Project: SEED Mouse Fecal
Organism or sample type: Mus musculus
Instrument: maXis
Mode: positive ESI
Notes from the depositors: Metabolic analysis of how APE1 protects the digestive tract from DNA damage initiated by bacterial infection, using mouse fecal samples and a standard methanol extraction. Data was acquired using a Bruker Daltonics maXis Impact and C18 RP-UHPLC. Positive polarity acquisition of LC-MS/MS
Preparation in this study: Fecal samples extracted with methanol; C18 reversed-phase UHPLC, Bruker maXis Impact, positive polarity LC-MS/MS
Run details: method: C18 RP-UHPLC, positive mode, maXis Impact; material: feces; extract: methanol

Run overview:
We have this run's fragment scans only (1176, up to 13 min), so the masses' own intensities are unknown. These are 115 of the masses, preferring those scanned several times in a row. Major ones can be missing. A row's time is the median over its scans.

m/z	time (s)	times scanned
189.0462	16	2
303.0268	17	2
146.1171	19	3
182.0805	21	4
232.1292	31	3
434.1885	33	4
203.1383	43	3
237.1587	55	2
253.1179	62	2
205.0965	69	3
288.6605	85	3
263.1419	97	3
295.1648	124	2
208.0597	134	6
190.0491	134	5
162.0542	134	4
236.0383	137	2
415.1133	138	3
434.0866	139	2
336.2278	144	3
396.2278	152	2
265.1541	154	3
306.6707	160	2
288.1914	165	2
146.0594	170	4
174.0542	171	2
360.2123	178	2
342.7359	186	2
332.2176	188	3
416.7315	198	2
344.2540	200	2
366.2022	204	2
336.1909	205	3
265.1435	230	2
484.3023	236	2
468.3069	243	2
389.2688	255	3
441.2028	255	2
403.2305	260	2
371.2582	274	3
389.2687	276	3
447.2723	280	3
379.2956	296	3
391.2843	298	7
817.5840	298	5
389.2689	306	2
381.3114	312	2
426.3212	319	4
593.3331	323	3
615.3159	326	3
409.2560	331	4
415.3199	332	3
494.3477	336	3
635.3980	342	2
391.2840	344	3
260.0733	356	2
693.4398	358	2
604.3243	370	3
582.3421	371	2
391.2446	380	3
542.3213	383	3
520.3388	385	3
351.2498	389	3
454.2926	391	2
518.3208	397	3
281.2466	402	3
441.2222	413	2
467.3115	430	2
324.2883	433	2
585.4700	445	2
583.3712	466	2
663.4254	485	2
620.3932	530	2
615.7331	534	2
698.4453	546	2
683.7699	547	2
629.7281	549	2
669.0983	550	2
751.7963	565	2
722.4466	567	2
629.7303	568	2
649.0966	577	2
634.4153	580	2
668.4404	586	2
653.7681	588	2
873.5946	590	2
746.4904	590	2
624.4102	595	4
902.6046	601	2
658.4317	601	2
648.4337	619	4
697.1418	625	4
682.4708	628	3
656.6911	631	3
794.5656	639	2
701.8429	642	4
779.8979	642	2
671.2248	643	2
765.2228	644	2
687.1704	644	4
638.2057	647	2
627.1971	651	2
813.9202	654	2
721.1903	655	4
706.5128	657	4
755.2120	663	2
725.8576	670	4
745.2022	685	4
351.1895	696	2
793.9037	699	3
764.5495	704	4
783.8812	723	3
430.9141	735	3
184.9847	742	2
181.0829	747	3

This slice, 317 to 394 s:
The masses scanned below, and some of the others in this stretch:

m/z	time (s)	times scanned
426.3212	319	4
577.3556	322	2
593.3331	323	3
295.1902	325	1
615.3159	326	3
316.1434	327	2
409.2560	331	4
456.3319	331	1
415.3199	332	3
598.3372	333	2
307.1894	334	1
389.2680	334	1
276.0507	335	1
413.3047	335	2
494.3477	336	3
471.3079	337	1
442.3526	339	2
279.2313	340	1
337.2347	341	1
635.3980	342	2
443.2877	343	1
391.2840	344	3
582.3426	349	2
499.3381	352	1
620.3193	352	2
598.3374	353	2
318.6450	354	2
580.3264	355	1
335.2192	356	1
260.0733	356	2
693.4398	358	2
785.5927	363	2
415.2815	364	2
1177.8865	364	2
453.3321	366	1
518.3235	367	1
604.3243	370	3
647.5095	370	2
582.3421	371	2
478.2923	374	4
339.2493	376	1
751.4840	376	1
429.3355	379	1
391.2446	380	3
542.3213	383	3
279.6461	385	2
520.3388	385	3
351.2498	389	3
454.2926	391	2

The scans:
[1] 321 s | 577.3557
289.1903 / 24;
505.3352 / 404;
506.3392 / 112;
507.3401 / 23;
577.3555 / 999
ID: C27H54NaO11+; most likely C27H54O11 as [M+Na]+. No structure assigned. Another ion of the same compound would help confirm this. Estimated probability 0.81.

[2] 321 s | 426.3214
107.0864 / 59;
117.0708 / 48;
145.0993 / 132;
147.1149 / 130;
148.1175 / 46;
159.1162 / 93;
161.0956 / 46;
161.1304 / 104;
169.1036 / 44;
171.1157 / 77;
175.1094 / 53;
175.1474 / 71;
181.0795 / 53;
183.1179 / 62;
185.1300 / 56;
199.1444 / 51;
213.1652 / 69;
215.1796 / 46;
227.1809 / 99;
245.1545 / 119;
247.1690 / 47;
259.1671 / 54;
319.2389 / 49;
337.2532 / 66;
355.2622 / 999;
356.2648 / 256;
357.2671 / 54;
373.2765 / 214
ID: Likely cholic acid, CC(CCC(=O)O)C1CCC2C3C(O)CC4CC(O)CCC4(C)C3CC(O)C12C or a close isomer (C24H40O5, [M+NH4]+). Estimated probability 0.85. Likely class: Steroids and steroid derivatives. This scan alone may not settle the call.
Chance of each structure for C24H40O5 [M+NH4]+: cholic acid, CC(CCC(=O)O)C1CCC2C3C(O)CC4CC(O)CCC4(C)C3CC(O)C12C: 0.18; Muricholic acid, CC(CCC(=O)O)C1CCC2C3C(O)C(O)C4CC(O)CCC4(C)C3CCC12C: 0.08; CC(CCC(=O)O)C1CC(O)C2C3CCC4CC(O)CCC4(C)C3C(O)CC12C: 0.08; CC(CCC(=O)O)C1CCC2C3C(O)CC4CC(O)CCC4(C)C3C(O)CC12C: 0.07; 1,3,12-Trihydroxycholan-24-oic acid, CC(CCC(=O)O)C1CCC2C3CCC4CC(O)CC(O)C4(C)C3CC(O)C12C: 0.06; not listed: 0.53
Peak assignments: 159.1162: C12H15+; 161.0956: C11H13O+; 171.1157: C13H15+; 175.1474: C13H19+; 215.1796: C16H23+; 337.2532: C24H33O+; 355.2622: C24H35O2+

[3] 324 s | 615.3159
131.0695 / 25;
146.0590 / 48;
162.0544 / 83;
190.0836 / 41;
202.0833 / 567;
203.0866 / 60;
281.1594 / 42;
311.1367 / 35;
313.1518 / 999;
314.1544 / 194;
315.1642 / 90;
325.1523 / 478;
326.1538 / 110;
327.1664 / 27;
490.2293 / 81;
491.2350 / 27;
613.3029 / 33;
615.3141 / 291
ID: [M+Na]+ of C33H44N4O6, probably Urobilinogen, CCC1=C(C)C(Cc2[nH]c(Cc3[nH]c(CC4NC(=O)C(C)=C4CC)c(C)c3CCC(=O)O)c(CCC(=O)O)c2C)NC1=O. Estimated probability 0.71. Likely class: Tetrapyrroles and derivatives.
Chance of each structure for C33H44N4O6 [M+Na]+: Urobilinogen, CCC1=C(C)C(Cc2[nH]c(Cc3[nH]c(CC4NC(=O)C(C)=C4CC)c(C)c3CCC(=O)O)c(CCC(=O)O)c2C)NC1=O: 0.71; CCC1=C(C)C(Cc2[nH]c(Cc3[nH]c(CC4NC(=O)C(CC)=C4C)c(C)c3CCC(=O)O)c(CCC(=O)O)c2C)NC1=O: 0.08; not listed: 0.21
Peak assignments: 146.0590: C9H8NO+; 162.0544: C9H8NO2+; 190.0836: C9H13NNaO2+; 202.0833: C10H13NNaO2+; 615.3141: C33H44N4NaO6+ (precursor)

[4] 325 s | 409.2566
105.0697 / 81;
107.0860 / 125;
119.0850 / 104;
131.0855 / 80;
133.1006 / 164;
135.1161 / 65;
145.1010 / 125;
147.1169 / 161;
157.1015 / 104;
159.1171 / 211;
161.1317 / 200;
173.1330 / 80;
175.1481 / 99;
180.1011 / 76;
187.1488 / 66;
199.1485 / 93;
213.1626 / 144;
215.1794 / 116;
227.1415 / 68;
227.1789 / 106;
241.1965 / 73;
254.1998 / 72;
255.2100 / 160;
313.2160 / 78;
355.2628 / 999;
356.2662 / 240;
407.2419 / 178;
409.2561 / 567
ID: Tentative composition C23H37O6+. This scan alone may not settle the call. Estimated probability 0.71.
Chance of each structure for C23H36O6 [M+H]+: Mevinic acid, CCC(C)C(=O)OC1CCC=C2C=CC(C)C(CCC(O)CC(O)CC(=O)O)C21: 0.15; not listed: 0.85
Peak assignments: 105.0697: C8H9+; 107.0860: C8H11+; 119.0850: C9H11+; 131.0855: C10H11+; 133.1006: C10H13+; 135.1161: C10H15+; 145.1010: C11H13+; 147.1169: C11H15+; 157.1015: C12H13+; 159.1171: C12H15+; 161.1317: C12H17+; 175.1481: C13H19+; 199.1485: C15H19+; 213.1626: C16H21+ (loss of C7H16O6); 215.1794: C16H23+ (loss of C7H14O6); 227.1789: C17H23+ (loss of C6H14O6); 255.2100: C19H27+ (loss of C4H10O6); 313.2160: C21H29O2+; 409.2561: C23H37O6+ (precursor)

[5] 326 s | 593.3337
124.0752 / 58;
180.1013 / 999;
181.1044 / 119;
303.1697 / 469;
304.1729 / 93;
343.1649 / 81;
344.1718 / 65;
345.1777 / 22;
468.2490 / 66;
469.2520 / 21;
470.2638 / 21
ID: Appears at about the same time as scan 3, and together they fit one molecule, C33H44N4O6, as [M+Na]+ there and [M+H]+ here. Tentatively Urobilinogen, CCC1=C(C)C(Cc2[nH]c(Cc3[nH]c(CC4NC(=O)C(C)=C4CC)c(C)c3CCC(=O)O)c(CCC(=O)O)c2C)NC1=O (C33H44N4O6, [M+H]+). Estimated probability 0.65. Likely class: Tetrapyrroles and derivatives.
Chance of each structure for C33H44N4O6 [M+H]+: Urobilinogen, CCC1=C(C)C(Cc2[nH]c(Cc3[nH]c(CC4NC(=O)C(C)=C4CC)c(C)c3CCC(=O)O)c(CCC(=O)O)c2C)NC1=O: 0.65; CCC1=C(C)C(Cc2[nH]c(Cc3[nH]c(CC4NC(=O)C(CC)=C4C)c(C)c3CCC(=O)O)c(CCC(=O)O)c2C)NC1=O: 0.06; not listed: 0.29
Peak assignments: 124.0752: C7H10NO+; 180.1013: C10H14NO2+; 303.1697: C17H23N2O3+; 343.1649: C19H23N2O4+

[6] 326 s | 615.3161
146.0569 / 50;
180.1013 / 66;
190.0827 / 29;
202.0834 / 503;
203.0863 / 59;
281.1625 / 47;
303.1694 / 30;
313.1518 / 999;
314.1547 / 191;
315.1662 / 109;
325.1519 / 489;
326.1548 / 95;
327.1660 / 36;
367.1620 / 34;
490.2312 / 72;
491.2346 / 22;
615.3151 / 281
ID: [M+Na]+ of C33H44N4O6, probably Urobilinogen, CCC1=C(C)C(Cc2[nH]c(Cc3[nH]c(CC4NC(=O)C(C)=C4CC)c(C)c3CCC(=O)O)c(CCC(=O)O)c2C)NC1=O. Estimated probability 0.72. Likely class: Tetrapyrroles and derivatives.
Chance of each structure for C33H44N4O6 [M+Na]+: Urobilinogen, CCC1=C(C)C(Cc2[nH]c(Cc3[nH]c(CC4NC(=O)C(C)=C4CC)c(C)c3CCC(=O)O)c(CCC(=O)O)c2C)NC1=O: 0.72; CCC1=C(C)C(Cc2[nH]c(Cc3[nH]c(CC4NC(=O)C(CC)=C4C)c(C)c3CCC(=O)O)c(CCC(=O)O)c2C)NC1=O: 0.08; not listed: 0.20
Peak assignments: 146.0569: C7H9NNaO+; 180.1013: C10H14NO2+; 202.0834: C10H13NNaO2+; 615.3151: C33H44N4NaO6+ (precursor)

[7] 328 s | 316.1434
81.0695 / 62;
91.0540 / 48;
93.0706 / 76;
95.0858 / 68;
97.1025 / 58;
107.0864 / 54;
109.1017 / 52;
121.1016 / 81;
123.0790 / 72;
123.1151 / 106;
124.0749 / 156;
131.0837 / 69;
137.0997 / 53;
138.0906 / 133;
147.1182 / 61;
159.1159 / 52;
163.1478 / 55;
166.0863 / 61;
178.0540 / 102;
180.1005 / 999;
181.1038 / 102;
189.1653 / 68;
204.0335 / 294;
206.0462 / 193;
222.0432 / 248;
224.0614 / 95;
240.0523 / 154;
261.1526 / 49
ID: Low-mass fragments fit 163.1478 C12H19+, 159.1159 C12H15+, 121.1016 C9H13+, 109.1017 C8H13+, 95.0858 C7H11+, 81.0695 C6H9+.

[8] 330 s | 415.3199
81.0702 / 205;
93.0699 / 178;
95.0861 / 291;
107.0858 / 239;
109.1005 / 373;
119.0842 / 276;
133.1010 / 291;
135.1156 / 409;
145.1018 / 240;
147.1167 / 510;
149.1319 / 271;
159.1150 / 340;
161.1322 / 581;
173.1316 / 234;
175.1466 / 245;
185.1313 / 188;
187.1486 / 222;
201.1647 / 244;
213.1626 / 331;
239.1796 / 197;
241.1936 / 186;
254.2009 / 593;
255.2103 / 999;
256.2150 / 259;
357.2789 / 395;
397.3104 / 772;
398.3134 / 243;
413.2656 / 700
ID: Likely trihydroxycholestanoic acid, CC(CCCC(C)C1CCC2C3C(O)CC4CC(O)CCC4(C)C3CC(O)C12C)C(=O)O or a close isomer (C27H46O5, [M+H-2H2O]+). Estimated probability 0.80.
Chance of each structure for C27H46O5 [M+H-2H2O]+: trihydroxycholestanoic acid, CC(CCCC(C)C1CCC2C3C(O)CC4CC(O)CCC4(C)C3CC(O)C12C)C(=O)O: 0.20; CC(CCCC(C)C1CC(O)C2C3C(O)CC4CC(O)CCC4(C)C3CCC12C)C(=O)O: 0.06; CCC1C(O)C2C(CC(O)C3(C)C(C(C)CC(C)C(=O)O)CCC23)C2(C)CCC(O)CC12: 0.04; not listed: 0.70
Peak assignments: 81.0702: C6H9+; 93.0699: C7H9+; 95.0861: C7H11+; 107.0858: C8H11+; 109.1005: C8H13+; 119.0842: C9H11+; 133.1010: C10H13+; 135.1156: C10H15+; 147.1167: C11H15+; 149.1319: C11H17+; 161.1322: C12H17+; 173.1316: C13H17+; 175.1466: C13H19+; 185.1313: C14H17+; 187.1486: C14H19+; 213.1626: C16H21+; 239.1796: C18H23+ (loss of C9H20O3); 241.1936: C18H25+ (loss of C9H18O3); 254.2009: C19H26+•; 255.2103: C19H27+ (loss of C8H16O3); 357.2789: C24H37O2+ (loss of C3H6O); 397.3104: C27H41O2+ (loss of H2O)

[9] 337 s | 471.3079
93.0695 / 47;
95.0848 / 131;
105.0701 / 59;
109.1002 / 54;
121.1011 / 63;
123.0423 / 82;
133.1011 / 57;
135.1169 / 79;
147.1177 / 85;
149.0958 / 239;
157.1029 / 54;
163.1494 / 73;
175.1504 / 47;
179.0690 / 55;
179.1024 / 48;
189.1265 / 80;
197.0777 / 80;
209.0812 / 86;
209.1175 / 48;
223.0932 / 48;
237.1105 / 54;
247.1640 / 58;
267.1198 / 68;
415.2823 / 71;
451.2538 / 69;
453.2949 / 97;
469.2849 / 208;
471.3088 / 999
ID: Neutral losses: H2O to 453.2949. Low-mass fragments fit 135.1169 C10H15+, 133.1011 C10H13+, 121.1011 C9H13+, 109.1002 C8H13+, 105.0701 C8H9+, 95.0848 C7H11+, 93.0695 C7H9+.

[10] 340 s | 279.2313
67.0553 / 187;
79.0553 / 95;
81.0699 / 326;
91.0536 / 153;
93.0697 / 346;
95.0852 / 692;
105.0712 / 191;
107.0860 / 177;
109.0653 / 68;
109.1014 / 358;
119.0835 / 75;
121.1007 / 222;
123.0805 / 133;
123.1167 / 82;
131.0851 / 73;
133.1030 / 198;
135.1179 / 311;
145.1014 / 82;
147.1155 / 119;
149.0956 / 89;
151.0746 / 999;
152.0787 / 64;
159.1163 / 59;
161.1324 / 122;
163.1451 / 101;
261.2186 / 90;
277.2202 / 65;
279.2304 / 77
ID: Composition C18H31O2+; not identified further. Estimated probability 0.98. Likely class: Fatty Acyls. This scan alone may not settle the call.
Peak assignments: 81.0699: C6H9+ (loss of C12H22O2); 91.0536: C7H7+ (loss of C11H24O2); 93.0697: C7H9+ (loss of C11H22O2); 95.0852: C7H11+ (loss of C11H20O2); 107.0860: C8H11+ (loss of C10H20O2); 109.0653: C7H9O+ (loss of C11H22O); 109.1014: C8H13+ (loss of C10H18O2); 121.1007: C9H13+ (loss of C9H18O2); 123.0805: C8H11O+ (loss of C10H20O); 123.1167: C9H15+ (loss of C9H16O2); 131.0851: C10H11+; 145.1014: C11H13+; 147.1155: C11H15+ (loss of C7H16O2); 149.0956: C10H13O+ (loss of C8H18O); 151.0746: C9H11O2+ (loss of C9H20); 161.1324: C12H17+ (loss of C6H14O2); 261.2186: C18H29O+ (loss of H2O); 279.2304: C18H31O2+ (precursor)

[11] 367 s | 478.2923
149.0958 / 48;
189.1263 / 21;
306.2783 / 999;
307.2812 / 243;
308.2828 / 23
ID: Tentatively GP-NAE 18:2, CCCCCC=CCC=CCCCCCCCC(=O)NCCOP(=O)(O)OCC(O)CO or a related isomer (C23H44NO7P, [M+H]+). Estimated probability 0.56. Likely class: Glycerophospholipids.
Peak assignments: 149.0958: C10H13O+; 306.2783: C20H36NO+ (loss of C3H9O6P)

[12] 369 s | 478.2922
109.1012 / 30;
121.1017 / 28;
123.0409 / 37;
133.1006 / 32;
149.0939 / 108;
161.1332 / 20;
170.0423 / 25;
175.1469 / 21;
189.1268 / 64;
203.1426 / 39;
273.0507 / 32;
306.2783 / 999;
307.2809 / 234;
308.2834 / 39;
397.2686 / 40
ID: Tentatively GP-NAE 18:2, CCCCCC=CCC=CCCCCCCCC(=O)NCCOP(=O)(O)OCC(O)CO or a related isomer (C23H44NO7P, [M+H]+). Estimated probability 0.53. Likely class: Glycerophospholipids.
Peak assignments: 189.1268: C13H17O+; 306.2783: C20H36NO+ (loss of C3H9O6P); 397.2686: C19H42O6P+ (loss of C4H3NO)

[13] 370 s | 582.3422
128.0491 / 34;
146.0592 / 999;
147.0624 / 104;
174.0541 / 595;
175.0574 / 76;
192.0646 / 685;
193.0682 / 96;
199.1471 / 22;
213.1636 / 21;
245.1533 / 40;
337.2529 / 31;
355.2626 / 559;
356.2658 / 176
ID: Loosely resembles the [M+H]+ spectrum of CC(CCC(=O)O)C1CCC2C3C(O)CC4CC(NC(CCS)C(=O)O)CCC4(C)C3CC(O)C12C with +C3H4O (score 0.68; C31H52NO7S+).

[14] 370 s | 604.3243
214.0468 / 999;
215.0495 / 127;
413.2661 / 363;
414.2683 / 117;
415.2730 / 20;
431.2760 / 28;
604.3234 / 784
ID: Tentative composition C34H47NNaO7+. Estimated probability 0.64.
Chance of each structure for C34H47NO7 [M+Na]+: CC(CCC(=O)O)C1CCC2C3C(O)CC4CC(OC(=O)CC5C(=O)Nc6ccccc65)CCC4(C)C3CC(O)C12C (in silico): 0.23; not listed: 0.77
Peak assignments: 214.0468: C10H9NNaO3+; 604.3234: C34H47NNaO7+ (precursor)

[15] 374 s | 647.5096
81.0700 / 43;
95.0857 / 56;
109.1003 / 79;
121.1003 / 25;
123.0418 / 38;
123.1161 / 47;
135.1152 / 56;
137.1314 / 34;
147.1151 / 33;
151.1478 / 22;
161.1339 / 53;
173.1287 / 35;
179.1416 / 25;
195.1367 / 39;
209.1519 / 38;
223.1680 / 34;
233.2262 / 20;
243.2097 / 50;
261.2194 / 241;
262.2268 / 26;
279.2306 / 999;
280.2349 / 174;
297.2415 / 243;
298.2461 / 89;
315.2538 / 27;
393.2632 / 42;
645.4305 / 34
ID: Tentative composition C36H71O9+. This scan alone may not settle the call. Estimated probability 0.74.
Chance of each structure for C36H70O9 [M+H]+: O=C(O)CCCCCCCC(O)C(O)CCCCCCCCOC(=O)CCCCCCCC(O)C(O)CCCCCCCCO: 0.10; not listed: 0.90
Peak assignments: 81.0700: C6H9+; 95.0857: C7H11+; 109.1003: C8H13+; 123.1161: C9H15+; 135.1152: C10H15+; 243.2097: C18H27+; 261.2194: C18H29O+; 279.2306: C18H31O2+; 297.2415: C18H33O3+

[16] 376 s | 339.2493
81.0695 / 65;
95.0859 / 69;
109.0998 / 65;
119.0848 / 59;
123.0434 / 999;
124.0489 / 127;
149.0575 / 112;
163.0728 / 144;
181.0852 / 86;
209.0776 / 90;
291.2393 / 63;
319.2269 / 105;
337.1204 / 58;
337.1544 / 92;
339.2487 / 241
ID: Tentative composition C18H36NaO4+.

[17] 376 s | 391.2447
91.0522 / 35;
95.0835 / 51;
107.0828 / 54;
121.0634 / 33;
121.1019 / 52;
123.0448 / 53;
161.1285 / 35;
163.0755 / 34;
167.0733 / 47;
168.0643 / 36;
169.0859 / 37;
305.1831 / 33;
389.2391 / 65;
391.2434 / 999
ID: Tentative composition C21H36NaO5+. This scan alone may not settle the call.

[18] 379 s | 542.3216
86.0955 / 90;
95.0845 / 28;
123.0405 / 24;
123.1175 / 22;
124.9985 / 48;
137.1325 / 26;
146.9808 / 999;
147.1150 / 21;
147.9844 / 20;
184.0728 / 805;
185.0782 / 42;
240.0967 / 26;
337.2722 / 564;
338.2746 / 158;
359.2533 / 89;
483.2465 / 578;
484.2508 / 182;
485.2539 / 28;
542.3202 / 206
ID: C26H50NNaO7P+; most likely C26H50NO7P as [M+Na]+. No structure assigned. Estimated probability 0.85. Likely class: Glycerophospholipids.
Peak assignments: 86.0955: C5H12N+; 146.9808: C2H5NaO4P+; 359.2533: C21H36NaO3+ (loss of C5H14NO4P); 483.2465: C23H41NaO7P+ (loss of C3H9N); 542.3202: C26H50NNaO7P+ (precursor)

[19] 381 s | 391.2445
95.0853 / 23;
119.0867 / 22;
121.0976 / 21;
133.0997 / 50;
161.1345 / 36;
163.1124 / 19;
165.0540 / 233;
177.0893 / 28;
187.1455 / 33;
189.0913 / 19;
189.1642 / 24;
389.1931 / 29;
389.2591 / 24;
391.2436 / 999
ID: Tentative composition C23H35O5+. This scan alone may not settle the call. Estimated probability 0.71.
Peak assignments: 95.0853: C7H11+; 133.0997: C10H13+; 165.0540: C9H9O3+; 177.0893: C11H13O2+; 189.0913: C12H13O2+; 189.1642: C14H21+; 391.2436: C23H35O5+ (precursor)

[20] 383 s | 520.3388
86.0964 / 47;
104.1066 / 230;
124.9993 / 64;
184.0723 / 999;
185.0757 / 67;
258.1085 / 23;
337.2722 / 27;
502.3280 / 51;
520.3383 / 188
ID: Comes out with scan 18, and together they fit one molecule, C26H50NO7P, as [M+Na]+ there and [M+H]+ here. Fragments are those of a lysophosphatidylcholine. Mass fits LPC 18:2, C26H50NO7P, as [M+H]+. The chain is known only by its carbons and double bonds.
Peak assignments: 86.0964: C5H12N+; 104.1066: C5H14NO+; 124.9993: C2H6O4P+; 184.0723: C5H15NO4P+; 502.3280: C26H49NO6P+ (loss of H2O); 520.3383: C26H51NO7P+ (precursor)

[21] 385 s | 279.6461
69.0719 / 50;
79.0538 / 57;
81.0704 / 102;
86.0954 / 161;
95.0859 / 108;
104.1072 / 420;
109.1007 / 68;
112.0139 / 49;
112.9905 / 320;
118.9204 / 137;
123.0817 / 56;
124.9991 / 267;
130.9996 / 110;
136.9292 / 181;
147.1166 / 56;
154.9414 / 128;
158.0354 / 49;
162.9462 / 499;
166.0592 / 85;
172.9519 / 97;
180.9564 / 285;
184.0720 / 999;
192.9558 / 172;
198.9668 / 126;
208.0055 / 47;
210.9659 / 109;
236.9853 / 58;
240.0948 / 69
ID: Low-mass fragments fit 79.0538 C6H7+.

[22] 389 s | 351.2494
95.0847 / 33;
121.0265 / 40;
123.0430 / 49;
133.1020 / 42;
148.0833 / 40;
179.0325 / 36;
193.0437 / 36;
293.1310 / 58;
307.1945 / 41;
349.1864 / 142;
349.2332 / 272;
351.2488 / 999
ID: C19H36NaO4+; most likely C19H36O4 as [M+Na]+. No structure assigned.

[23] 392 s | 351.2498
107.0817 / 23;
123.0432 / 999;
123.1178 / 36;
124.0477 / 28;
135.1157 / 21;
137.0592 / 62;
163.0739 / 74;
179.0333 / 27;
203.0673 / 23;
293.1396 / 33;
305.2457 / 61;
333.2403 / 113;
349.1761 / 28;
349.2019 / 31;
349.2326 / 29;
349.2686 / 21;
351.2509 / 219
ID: Tentative composition C21H35O4+. This scan alone may not settle the call. Estimated probability 0.72.
Peak assignments: 123.0432: C7H7O2+; 137.0592: C8H9O2+; 163.0739: C10H11O2+ (loss of C11H24O2); 305.2457: C20H33O2+ (loss of CH2O2); 333.2403: C21H33O3+ (loss of H2O); 351.2509: C21H35O4+ (precursor)

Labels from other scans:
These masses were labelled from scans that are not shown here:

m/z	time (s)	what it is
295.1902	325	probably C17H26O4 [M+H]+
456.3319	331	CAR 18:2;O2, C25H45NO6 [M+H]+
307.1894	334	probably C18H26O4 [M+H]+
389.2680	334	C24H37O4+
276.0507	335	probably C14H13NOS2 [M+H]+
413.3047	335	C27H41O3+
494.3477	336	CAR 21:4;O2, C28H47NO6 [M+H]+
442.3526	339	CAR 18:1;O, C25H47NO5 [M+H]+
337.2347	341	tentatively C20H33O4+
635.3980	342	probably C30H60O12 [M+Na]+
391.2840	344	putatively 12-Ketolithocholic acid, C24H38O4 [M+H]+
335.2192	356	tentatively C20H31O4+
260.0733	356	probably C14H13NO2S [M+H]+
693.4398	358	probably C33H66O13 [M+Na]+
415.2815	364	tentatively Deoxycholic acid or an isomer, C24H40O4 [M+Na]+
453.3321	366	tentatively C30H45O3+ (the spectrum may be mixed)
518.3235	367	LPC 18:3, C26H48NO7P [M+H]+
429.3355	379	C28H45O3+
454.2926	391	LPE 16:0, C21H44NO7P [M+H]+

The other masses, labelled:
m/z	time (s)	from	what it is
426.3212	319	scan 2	likely cholic acid or an isomer, C24H40O5 [M+NH4]+
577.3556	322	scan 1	probably C27H54O11 [M+Na]+
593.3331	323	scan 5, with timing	probably [M+H]+ of the molecule that gives 615.3159 (likely Urobilinogen)
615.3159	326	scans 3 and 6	likely Urobilinogen, C33H44N4O6 [M+Na]+
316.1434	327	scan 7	unknown
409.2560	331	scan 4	tentatively C23H37O6+
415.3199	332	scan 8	likely trihydroxycholestanoic acid or an isomer, C27H46O5 [M+H-2H2O]+
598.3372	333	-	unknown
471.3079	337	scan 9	unknown
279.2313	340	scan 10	probably C18H31O2+
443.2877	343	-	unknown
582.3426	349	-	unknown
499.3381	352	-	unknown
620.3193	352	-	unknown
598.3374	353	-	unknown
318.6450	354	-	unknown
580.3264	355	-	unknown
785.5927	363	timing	probably [2M+H]+ of the molecule that gives 415.2815 (tentatively Deoxycholic acid or an isomer)
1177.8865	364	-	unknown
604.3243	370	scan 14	tentatively C34H47NNaO7+
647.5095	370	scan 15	tentatively C36H71O9+
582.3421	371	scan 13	unknown
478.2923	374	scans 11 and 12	tentatively GP-NAE 18:2 or an isomer, C23H44NO7P [M+H]+
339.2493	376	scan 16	tentatively C18H36NaO4+
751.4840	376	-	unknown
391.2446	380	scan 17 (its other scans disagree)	tentatively C21H36NaO5+
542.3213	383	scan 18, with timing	probably [M+Na]+ of the molecule that gives 520.3388 (LPC 18:2)
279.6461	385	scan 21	unknown
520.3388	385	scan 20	LPC 18:2, C26H50NO7P [M+H]+
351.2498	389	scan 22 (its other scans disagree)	probably C19H36O4 [M+Na]+

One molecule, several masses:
- At 326 s, 2 masses probably come from one molecule, likely Urobilinogen (C33H44N4O6): 615.3159 [M+Na]+ and 593.3331 [M+H]+.
- At 364 s, 2 masses probably come from one molecule, tentatively Deoxycholic acid or an isomer (C24H40O4): 415.2815 [M+Na]+ and 785.5927 [2M+H]+.
- At 385 s, 2 masses probably come from one molecule, LPC 18:2 (C26H50NO7P): 520.3388 [M+H]+ and 542.3213 [M+Na]+.